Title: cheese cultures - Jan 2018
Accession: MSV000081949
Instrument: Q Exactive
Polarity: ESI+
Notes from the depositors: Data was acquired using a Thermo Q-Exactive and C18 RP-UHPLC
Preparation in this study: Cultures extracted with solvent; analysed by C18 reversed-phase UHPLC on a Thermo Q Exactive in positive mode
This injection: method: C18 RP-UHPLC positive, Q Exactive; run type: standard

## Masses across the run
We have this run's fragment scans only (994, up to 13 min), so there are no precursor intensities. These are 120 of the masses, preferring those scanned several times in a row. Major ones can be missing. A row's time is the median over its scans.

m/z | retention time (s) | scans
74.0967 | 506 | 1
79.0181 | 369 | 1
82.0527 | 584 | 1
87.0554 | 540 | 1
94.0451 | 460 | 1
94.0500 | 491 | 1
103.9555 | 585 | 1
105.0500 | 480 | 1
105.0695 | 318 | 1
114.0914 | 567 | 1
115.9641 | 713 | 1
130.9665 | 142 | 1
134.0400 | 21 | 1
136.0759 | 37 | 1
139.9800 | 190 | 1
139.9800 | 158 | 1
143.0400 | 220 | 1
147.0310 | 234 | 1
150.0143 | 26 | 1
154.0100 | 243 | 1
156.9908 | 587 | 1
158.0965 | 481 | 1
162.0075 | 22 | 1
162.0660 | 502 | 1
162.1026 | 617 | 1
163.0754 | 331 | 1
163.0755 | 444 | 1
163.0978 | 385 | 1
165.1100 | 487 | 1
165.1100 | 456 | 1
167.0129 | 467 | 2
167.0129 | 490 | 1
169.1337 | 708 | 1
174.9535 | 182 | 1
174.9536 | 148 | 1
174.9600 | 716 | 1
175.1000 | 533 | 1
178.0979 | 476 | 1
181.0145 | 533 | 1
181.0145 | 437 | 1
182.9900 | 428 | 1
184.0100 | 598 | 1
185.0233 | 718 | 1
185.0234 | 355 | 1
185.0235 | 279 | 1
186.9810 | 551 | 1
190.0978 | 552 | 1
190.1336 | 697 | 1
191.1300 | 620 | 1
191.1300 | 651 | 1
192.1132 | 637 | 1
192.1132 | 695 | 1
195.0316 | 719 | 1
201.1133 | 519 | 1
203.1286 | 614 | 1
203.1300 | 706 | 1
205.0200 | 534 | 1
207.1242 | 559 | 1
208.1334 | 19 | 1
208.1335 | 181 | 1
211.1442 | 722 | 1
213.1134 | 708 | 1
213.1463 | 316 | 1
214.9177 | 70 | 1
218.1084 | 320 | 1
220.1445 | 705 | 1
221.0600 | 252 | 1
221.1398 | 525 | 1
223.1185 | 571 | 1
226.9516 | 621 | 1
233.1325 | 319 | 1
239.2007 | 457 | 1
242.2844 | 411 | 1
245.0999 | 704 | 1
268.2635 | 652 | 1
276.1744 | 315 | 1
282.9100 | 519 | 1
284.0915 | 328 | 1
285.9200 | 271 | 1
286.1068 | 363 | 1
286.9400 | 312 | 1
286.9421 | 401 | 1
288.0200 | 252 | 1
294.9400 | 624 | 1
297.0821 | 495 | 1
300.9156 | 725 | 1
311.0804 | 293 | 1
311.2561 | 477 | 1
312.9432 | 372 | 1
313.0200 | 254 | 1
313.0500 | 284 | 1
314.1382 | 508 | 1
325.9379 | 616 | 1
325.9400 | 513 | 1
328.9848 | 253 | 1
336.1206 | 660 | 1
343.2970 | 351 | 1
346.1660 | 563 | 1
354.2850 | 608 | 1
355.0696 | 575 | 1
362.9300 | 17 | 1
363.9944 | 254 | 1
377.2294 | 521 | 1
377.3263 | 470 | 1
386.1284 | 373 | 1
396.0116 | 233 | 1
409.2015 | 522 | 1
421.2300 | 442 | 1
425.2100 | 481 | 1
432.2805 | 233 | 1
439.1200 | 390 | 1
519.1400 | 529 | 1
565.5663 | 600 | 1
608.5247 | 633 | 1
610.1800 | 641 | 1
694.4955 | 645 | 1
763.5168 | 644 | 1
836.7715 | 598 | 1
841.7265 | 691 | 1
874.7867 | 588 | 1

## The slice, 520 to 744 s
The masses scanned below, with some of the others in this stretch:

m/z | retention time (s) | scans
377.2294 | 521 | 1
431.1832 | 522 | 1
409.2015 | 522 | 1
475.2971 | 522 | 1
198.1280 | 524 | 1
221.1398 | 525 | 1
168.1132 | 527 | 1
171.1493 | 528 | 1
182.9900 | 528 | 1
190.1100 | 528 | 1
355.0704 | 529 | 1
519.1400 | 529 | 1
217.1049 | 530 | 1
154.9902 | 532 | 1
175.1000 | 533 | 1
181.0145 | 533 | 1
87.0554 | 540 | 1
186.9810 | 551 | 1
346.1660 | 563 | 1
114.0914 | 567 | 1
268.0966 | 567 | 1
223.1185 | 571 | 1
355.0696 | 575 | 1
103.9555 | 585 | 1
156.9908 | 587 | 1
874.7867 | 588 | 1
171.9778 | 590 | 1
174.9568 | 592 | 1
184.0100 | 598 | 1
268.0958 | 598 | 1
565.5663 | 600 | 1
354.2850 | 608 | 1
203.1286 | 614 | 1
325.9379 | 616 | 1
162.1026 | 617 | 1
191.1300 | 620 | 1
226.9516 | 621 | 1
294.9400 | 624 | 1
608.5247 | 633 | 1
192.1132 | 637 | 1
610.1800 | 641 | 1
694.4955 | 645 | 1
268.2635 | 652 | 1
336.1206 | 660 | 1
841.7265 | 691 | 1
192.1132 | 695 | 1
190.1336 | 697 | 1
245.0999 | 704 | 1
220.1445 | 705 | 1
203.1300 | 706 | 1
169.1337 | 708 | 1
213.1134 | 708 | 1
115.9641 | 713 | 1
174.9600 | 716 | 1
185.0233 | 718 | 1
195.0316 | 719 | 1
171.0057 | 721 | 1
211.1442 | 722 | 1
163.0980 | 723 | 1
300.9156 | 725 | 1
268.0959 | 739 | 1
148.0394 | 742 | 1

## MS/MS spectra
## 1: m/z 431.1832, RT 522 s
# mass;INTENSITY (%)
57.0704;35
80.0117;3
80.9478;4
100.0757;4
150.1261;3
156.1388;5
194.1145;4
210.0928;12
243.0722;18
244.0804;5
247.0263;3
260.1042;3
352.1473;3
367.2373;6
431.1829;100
Best ion formula, uncertain: C18H36N2NaO2S3+.
Peaks: 431.1829 precursor; 367.2373 C18H36N2NaO2S+ (loss of S2); 247.0263 C8H16NaOS3+ (loss of C10H20N2O); 244.0804 C9H19NNaOS2+ (loss of C9H17NOS); 210.0928 C9H17NNaOS+; 194.1145 C9H17NNaO2+; 156.1388 C9H18NO+; 150.1261 C8H17NNa+; 100.0757 C5H10NO+; 80.0117 C2H3NNaO+; 57.0704 C4H9+
Candidates for C18H36N2O2S3 [M+Na]+, with the chance of each: 0.31 S-(dibutylcarbamoyldisulfanyl) N,N-dibutylcarbamothioate, CCCCN(CCCC)C(=O)SSSC(=O)N(CCCC)CCCC; 0.05 CC(C)CN(CC(C)C)C(=O)SSSC(=O)N(CC(C)C)CC(C)C (in silico); 0.64 other

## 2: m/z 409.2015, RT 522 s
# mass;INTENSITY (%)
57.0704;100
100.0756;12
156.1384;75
Tentatively S-(dibutylcarbamoyldisulfanyl) N,N-dibutylcarbamothioate, CCCCN(CCCC)C(=O)SSSC(=O)N(CCCC)CCCC (C18H36N2O2S3, [M+H]+).
Peaks: 156.1384 C9H18NO+; 100.0756 C5H10NO+; 57.0704 C4H9+
Candidates for C18H36N2O2S3 [M+H]+, with the chance of each: 0.66 S-(dibutylcarbamoyldisulfanyl) N,N-dibutylcarbamothioate, CCCCN(CCCC)C(=O)SSSC(=O)N(CCCC)CCCC; 0.34 other

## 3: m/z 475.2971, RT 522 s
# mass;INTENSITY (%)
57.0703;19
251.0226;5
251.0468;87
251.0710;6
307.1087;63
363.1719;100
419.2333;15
Tentatively bis(2,4-ditert-butylphenyl) hydrogen phosphate, CC(C)(C)c1ccc(OP(=O)(O)Oc2ccc(C(C)(C)C)cc2C(C)(C)C)c(C(C)(C)C)c1 (C28H43O4P, [M+H]+).
Peaks: 419.2333 C24H36O4P+ (loss of C4H8); 363.1719 C20H28O4P+ (loss of C8H16); 307.1087 C16H20O4P+ (loss of C12H24); 251.0468 C12H12O4P+; 57.0703 C4H9+
Candidates for C28H43O4P [M+H]+, with the chance of each: 0.58 bis(2,4-ditert-butylphenyl) hydrogen phosphate, CC(C)(C)c1ccc(OP(=O)(O)Oc2ccc(C(C)(C)C)cc2C(C)(C)C)c(C(C)(C)C)c1; 0.42 other

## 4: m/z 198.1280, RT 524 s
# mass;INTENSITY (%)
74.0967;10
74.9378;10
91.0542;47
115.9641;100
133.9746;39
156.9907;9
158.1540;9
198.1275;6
Ion formula C14H16N+; adduct and structure open. Some main peaks are unassigned, so the spectrum may be mixed.

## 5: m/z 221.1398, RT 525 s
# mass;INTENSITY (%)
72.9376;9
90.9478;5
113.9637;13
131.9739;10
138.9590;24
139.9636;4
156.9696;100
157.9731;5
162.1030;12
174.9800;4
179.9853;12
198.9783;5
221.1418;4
Reads as inorganic or metal-containing ion.

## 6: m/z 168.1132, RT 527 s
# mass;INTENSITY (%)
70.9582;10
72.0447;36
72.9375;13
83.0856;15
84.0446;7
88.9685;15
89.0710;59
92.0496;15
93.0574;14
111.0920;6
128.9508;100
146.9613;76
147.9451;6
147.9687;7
Best ion formula, uncertain: C8H14N3O+. This ion alone may not settle the call. Some main peaks are unassigned, so the spectrum may be mixed.

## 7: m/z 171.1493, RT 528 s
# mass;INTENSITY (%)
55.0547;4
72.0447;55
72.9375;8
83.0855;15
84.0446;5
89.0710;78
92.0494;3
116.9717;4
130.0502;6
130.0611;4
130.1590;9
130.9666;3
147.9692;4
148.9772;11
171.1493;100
Tentatively 3-Cyclohexyl-1,1-dimethylurea, CN(C)C(=O)NC1CCCCC1 (C9H18N2O, [M+H]+).
Peaks: 171.1493 precursor; 92.0494 C6H6N+; 89.0710 C3H9N2O+ (loss of C6H10); 84.0446 C4H6NO+ (loss of C5H13N); 83.0855 C6H11+ (loss of C3H8N2O); 72.0447 C3H6NO+ (loss of C6H13N); 55.0547 C4H7+ (loss of C5H12N2O)
Candidates for C9H18N2O [M+H]+, with the chance of each: 0.58 3-Cyclohexyl-1,1-dimethylurea, CN(C)C(=O)NC1CCCCC1; 0.42 other

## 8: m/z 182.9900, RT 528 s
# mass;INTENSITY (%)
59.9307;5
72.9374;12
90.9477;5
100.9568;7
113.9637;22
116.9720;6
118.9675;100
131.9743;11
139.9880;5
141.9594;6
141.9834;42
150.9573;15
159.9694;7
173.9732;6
Reads as inorganic or metal-containing ion.

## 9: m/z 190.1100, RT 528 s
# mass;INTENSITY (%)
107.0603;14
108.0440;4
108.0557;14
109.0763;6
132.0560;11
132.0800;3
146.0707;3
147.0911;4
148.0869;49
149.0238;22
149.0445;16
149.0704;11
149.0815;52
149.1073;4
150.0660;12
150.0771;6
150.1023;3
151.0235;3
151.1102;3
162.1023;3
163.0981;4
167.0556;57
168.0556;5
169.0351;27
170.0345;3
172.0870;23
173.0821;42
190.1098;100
Best ion formula, uncertain: C9H12N5+. This scan alone may not settle the call.
Peaks: 190.1098 precursor; 173.0821 C9H9N4+ (loss of NH3); 163.0981 C8H11N4+ (loss of HCN); 150.1023 C8H12N3+ (loss of CN2); 150.0771 C6H8N5+ (loss of C3H4); 149.0815 C7H9N4+ (loss of C2H3N); 149.0704 C6H7N5+•; 148.0869 C8H10N3+ (loss of CH2N2); 146.0707 C8H8N3+ (loss of CH4N2); 132.0560 C7H6N3+ (loss of C2H6N2); 109.0763 C6H9N2+ (loss of C3H3N3); 108.0557 C5H6N3+ (loss of C4H6N2); 107.0603 C6H7N2+ (loss of C3H5N3)

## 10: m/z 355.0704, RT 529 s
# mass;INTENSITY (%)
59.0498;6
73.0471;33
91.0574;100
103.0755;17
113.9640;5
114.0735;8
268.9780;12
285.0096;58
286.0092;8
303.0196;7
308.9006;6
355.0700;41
Reads as siloxane background ion.

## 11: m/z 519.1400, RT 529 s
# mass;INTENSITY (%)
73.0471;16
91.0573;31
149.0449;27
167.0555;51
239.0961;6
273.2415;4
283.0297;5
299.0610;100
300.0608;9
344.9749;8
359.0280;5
Reads as siloxane background ion.

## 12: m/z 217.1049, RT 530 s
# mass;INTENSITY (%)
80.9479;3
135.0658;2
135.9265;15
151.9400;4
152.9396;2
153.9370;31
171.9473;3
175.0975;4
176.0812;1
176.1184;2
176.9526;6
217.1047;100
Reads as inorganic or metal-containing ion. This scan alone may not settle the call.

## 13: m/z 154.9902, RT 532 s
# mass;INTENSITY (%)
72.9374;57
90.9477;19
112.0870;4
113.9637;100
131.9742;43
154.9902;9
Reads as inorganic or metal-containing ion.

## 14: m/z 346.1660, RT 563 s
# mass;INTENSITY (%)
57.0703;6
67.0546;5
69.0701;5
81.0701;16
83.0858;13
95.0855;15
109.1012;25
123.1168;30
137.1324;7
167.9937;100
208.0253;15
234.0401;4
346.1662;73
Best ion formula, uncertain: C19H24NO5+. The call may need more than this one scan.
Peaks: 346.1662 precursor; 234.0401 C11H8NO5+ (loss of C8H16); 208.0253 C9H6NO5+ (loss of C10H18); 137.1324 C10H17+; 123.1168 C9H15+; 109.1012 C8H13+; 95.0855 C7H11+; 83.0858 C6H11+; 81.0701 C6H9+; 69.0701 C5H9+; 67.0546 C5H7+; 57.0703 C4H9+

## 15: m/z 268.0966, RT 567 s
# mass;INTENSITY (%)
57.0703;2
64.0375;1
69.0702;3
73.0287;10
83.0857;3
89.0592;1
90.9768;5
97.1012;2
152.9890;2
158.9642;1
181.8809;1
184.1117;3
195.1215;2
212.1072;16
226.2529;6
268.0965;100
Best ion formula, uncertain: C16H14NO3+.
Peaks: 268.0965 precursor; 212.1072 C14H14NO+ (loss of C2O2); 184.1117 C13H14N+ (loss of C3O3); 73.0287 C3H5O2+ (loss of C13H9NO)

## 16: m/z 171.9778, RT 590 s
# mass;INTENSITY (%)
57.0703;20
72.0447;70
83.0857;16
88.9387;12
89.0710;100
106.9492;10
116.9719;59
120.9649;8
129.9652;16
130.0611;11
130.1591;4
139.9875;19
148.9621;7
No confident formula. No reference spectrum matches.

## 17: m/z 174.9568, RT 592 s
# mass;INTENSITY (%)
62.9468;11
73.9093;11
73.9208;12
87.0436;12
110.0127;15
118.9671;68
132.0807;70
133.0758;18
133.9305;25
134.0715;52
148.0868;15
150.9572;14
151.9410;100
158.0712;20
No confident formula. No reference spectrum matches.

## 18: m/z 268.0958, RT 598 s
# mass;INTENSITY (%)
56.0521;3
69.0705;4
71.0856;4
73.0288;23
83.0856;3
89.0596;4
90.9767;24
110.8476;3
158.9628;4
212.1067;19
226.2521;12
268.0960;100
Best ion formula, uncertain: C16H14NO3+.

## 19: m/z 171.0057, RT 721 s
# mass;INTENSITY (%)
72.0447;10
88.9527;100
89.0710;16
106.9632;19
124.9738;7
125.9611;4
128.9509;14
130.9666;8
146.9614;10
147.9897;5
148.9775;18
Reads as inorganic or metal-containing ion.

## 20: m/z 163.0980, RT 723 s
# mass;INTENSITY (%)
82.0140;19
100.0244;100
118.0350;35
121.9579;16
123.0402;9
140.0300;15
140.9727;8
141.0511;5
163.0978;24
Best ion formula, uncertain: C8H11N4+. The call may need more than this one scan. Some main peaks are unassigned, so the spectrum may be mixed.

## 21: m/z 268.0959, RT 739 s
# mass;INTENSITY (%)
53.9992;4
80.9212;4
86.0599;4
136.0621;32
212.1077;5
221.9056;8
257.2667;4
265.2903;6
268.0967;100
Best ion formula, uncertain: C16H14NO3+. This scan alone may not settle the call.

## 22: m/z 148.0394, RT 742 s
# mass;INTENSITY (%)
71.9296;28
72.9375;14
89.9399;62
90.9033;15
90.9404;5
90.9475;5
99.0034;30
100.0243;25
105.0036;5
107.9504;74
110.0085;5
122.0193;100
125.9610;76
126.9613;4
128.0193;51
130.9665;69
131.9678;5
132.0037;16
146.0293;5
Best ion formula, uncertain: C8H6NO2+. Some main peaks are unassigned, so the spectrum may be mixed.

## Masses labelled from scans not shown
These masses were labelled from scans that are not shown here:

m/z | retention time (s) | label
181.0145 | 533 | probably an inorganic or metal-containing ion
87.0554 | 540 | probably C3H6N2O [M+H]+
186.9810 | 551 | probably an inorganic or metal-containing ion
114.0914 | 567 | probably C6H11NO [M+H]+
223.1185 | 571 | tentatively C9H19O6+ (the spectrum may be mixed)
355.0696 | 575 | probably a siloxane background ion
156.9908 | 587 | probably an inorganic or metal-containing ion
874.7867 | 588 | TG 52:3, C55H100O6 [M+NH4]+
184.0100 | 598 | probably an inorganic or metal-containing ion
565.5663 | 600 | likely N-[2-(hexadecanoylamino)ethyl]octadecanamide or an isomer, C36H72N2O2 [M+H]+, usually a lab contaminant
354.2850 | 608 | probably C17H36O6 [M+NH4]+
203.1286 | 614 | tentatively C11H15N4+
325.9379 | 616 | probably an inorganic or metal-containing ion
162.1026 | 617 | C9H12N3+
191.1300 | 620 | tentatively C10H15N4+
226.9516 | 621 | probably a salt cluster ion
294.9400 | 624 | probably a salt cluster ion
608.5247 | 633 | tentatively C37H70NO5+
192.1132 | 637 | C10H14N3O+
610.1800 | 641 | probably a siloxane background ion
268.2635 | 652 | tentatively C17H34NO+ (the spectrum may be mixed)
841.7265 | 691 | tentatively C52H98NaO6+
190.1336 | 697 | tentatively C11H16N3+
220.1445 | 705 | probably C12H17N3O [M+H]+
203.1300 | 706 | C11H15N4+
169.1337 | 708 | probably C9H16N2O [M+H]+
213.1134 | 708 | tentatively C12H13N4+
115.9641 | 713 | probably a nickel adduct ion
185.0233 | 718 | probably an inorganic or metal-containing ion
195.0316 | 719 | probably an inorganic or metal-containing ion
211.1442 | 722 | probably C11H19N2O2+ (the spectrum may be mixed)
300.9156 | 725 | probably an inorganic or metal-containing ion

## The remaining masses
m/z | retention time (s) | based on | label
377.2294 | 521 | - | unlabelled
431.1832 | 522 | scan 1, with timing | probably [M+Na]+ of the molecule that gives 409.2015 (C18H36N2O2S3), usually a lab contaminant
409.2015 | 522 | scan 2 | tentatively S-(dibutylcarbamoyldisulfanyl) N,N-dibutylcarbamothioate, C18H36N2O2S3 [M+H]+, usually a lab contaminant
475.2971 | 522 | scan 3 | tentatively bis(2,4-ditert-butylphenyl) hydrogen phosphate, C28H43O4P [M+H]+, usually a lab contaminant
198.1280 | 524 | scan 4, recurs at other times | probably C14H16N+ (the spectrum may be mixed) (perhaps background, or a peak's tail)
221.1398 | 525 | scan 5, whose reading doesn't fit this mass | unlabelled
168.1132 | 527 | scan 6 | tentatively C8H14N3O+ (the spectrum may be mixed)
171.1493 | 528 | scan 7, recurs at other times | tentatively 3-Cyclohexyl-1,1-dimethylurea, C9H18N2O [M+H]+ (perhaps background, or a peak's tail)
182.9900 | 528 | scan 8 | probably an inorganic or metal-containing ion
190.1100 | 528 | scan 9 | tentatively C9H12N5+
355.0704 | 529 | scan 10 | probably a siloxane background ion
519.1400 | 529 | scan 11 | probably a siloxane background ion
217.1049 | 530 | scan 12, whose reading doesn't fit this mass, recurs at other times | unlabelled (perhaps background, or a peak's tail)
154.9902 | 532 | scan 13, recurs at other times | probably an inorganic or metal-containing ion (perhaps background, or a peak's tail)
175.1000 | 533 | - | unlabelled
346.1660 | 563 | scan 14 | tentatively C19H24NO5+
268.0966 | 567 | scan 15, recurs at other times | tentatively C16H14NO3+ (perhaps background, or a peak's tail)
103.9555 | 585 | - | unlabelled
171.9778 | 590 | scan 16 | unlabelled
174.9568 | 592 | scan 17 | unlabelled
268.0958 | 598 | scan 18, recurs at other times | tentatively C16H14NO3+ (perhaps background, or a peak's tail)
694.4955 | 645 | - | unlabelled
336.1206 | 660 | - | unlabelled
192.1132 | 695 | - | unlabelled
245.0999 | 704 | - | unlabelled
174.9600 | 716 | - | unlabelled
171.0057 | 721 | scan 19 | probably an inorganic or metal-containing ion
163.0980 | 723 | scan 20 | tentatively C8H11N4+ (the spectrum may be mixed)
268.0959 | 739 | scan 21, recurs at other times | tentatively C16H14NO3+ (perhaps background, or a peak's tail)
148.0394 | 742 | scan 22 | tentatively C8H6NO2+ (the spectrum may be mixed)

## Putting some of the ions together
- At 522 s, 2 masses probably come from one molecule, tentatively S-(dibutylcarbamoyldisulfanyl) N,N-dibutylcarbamothioate (C18H36N2O2S3), usually a lab contaminant: 409.2015 [M+H]+ and 431.1832 [M+Na]+.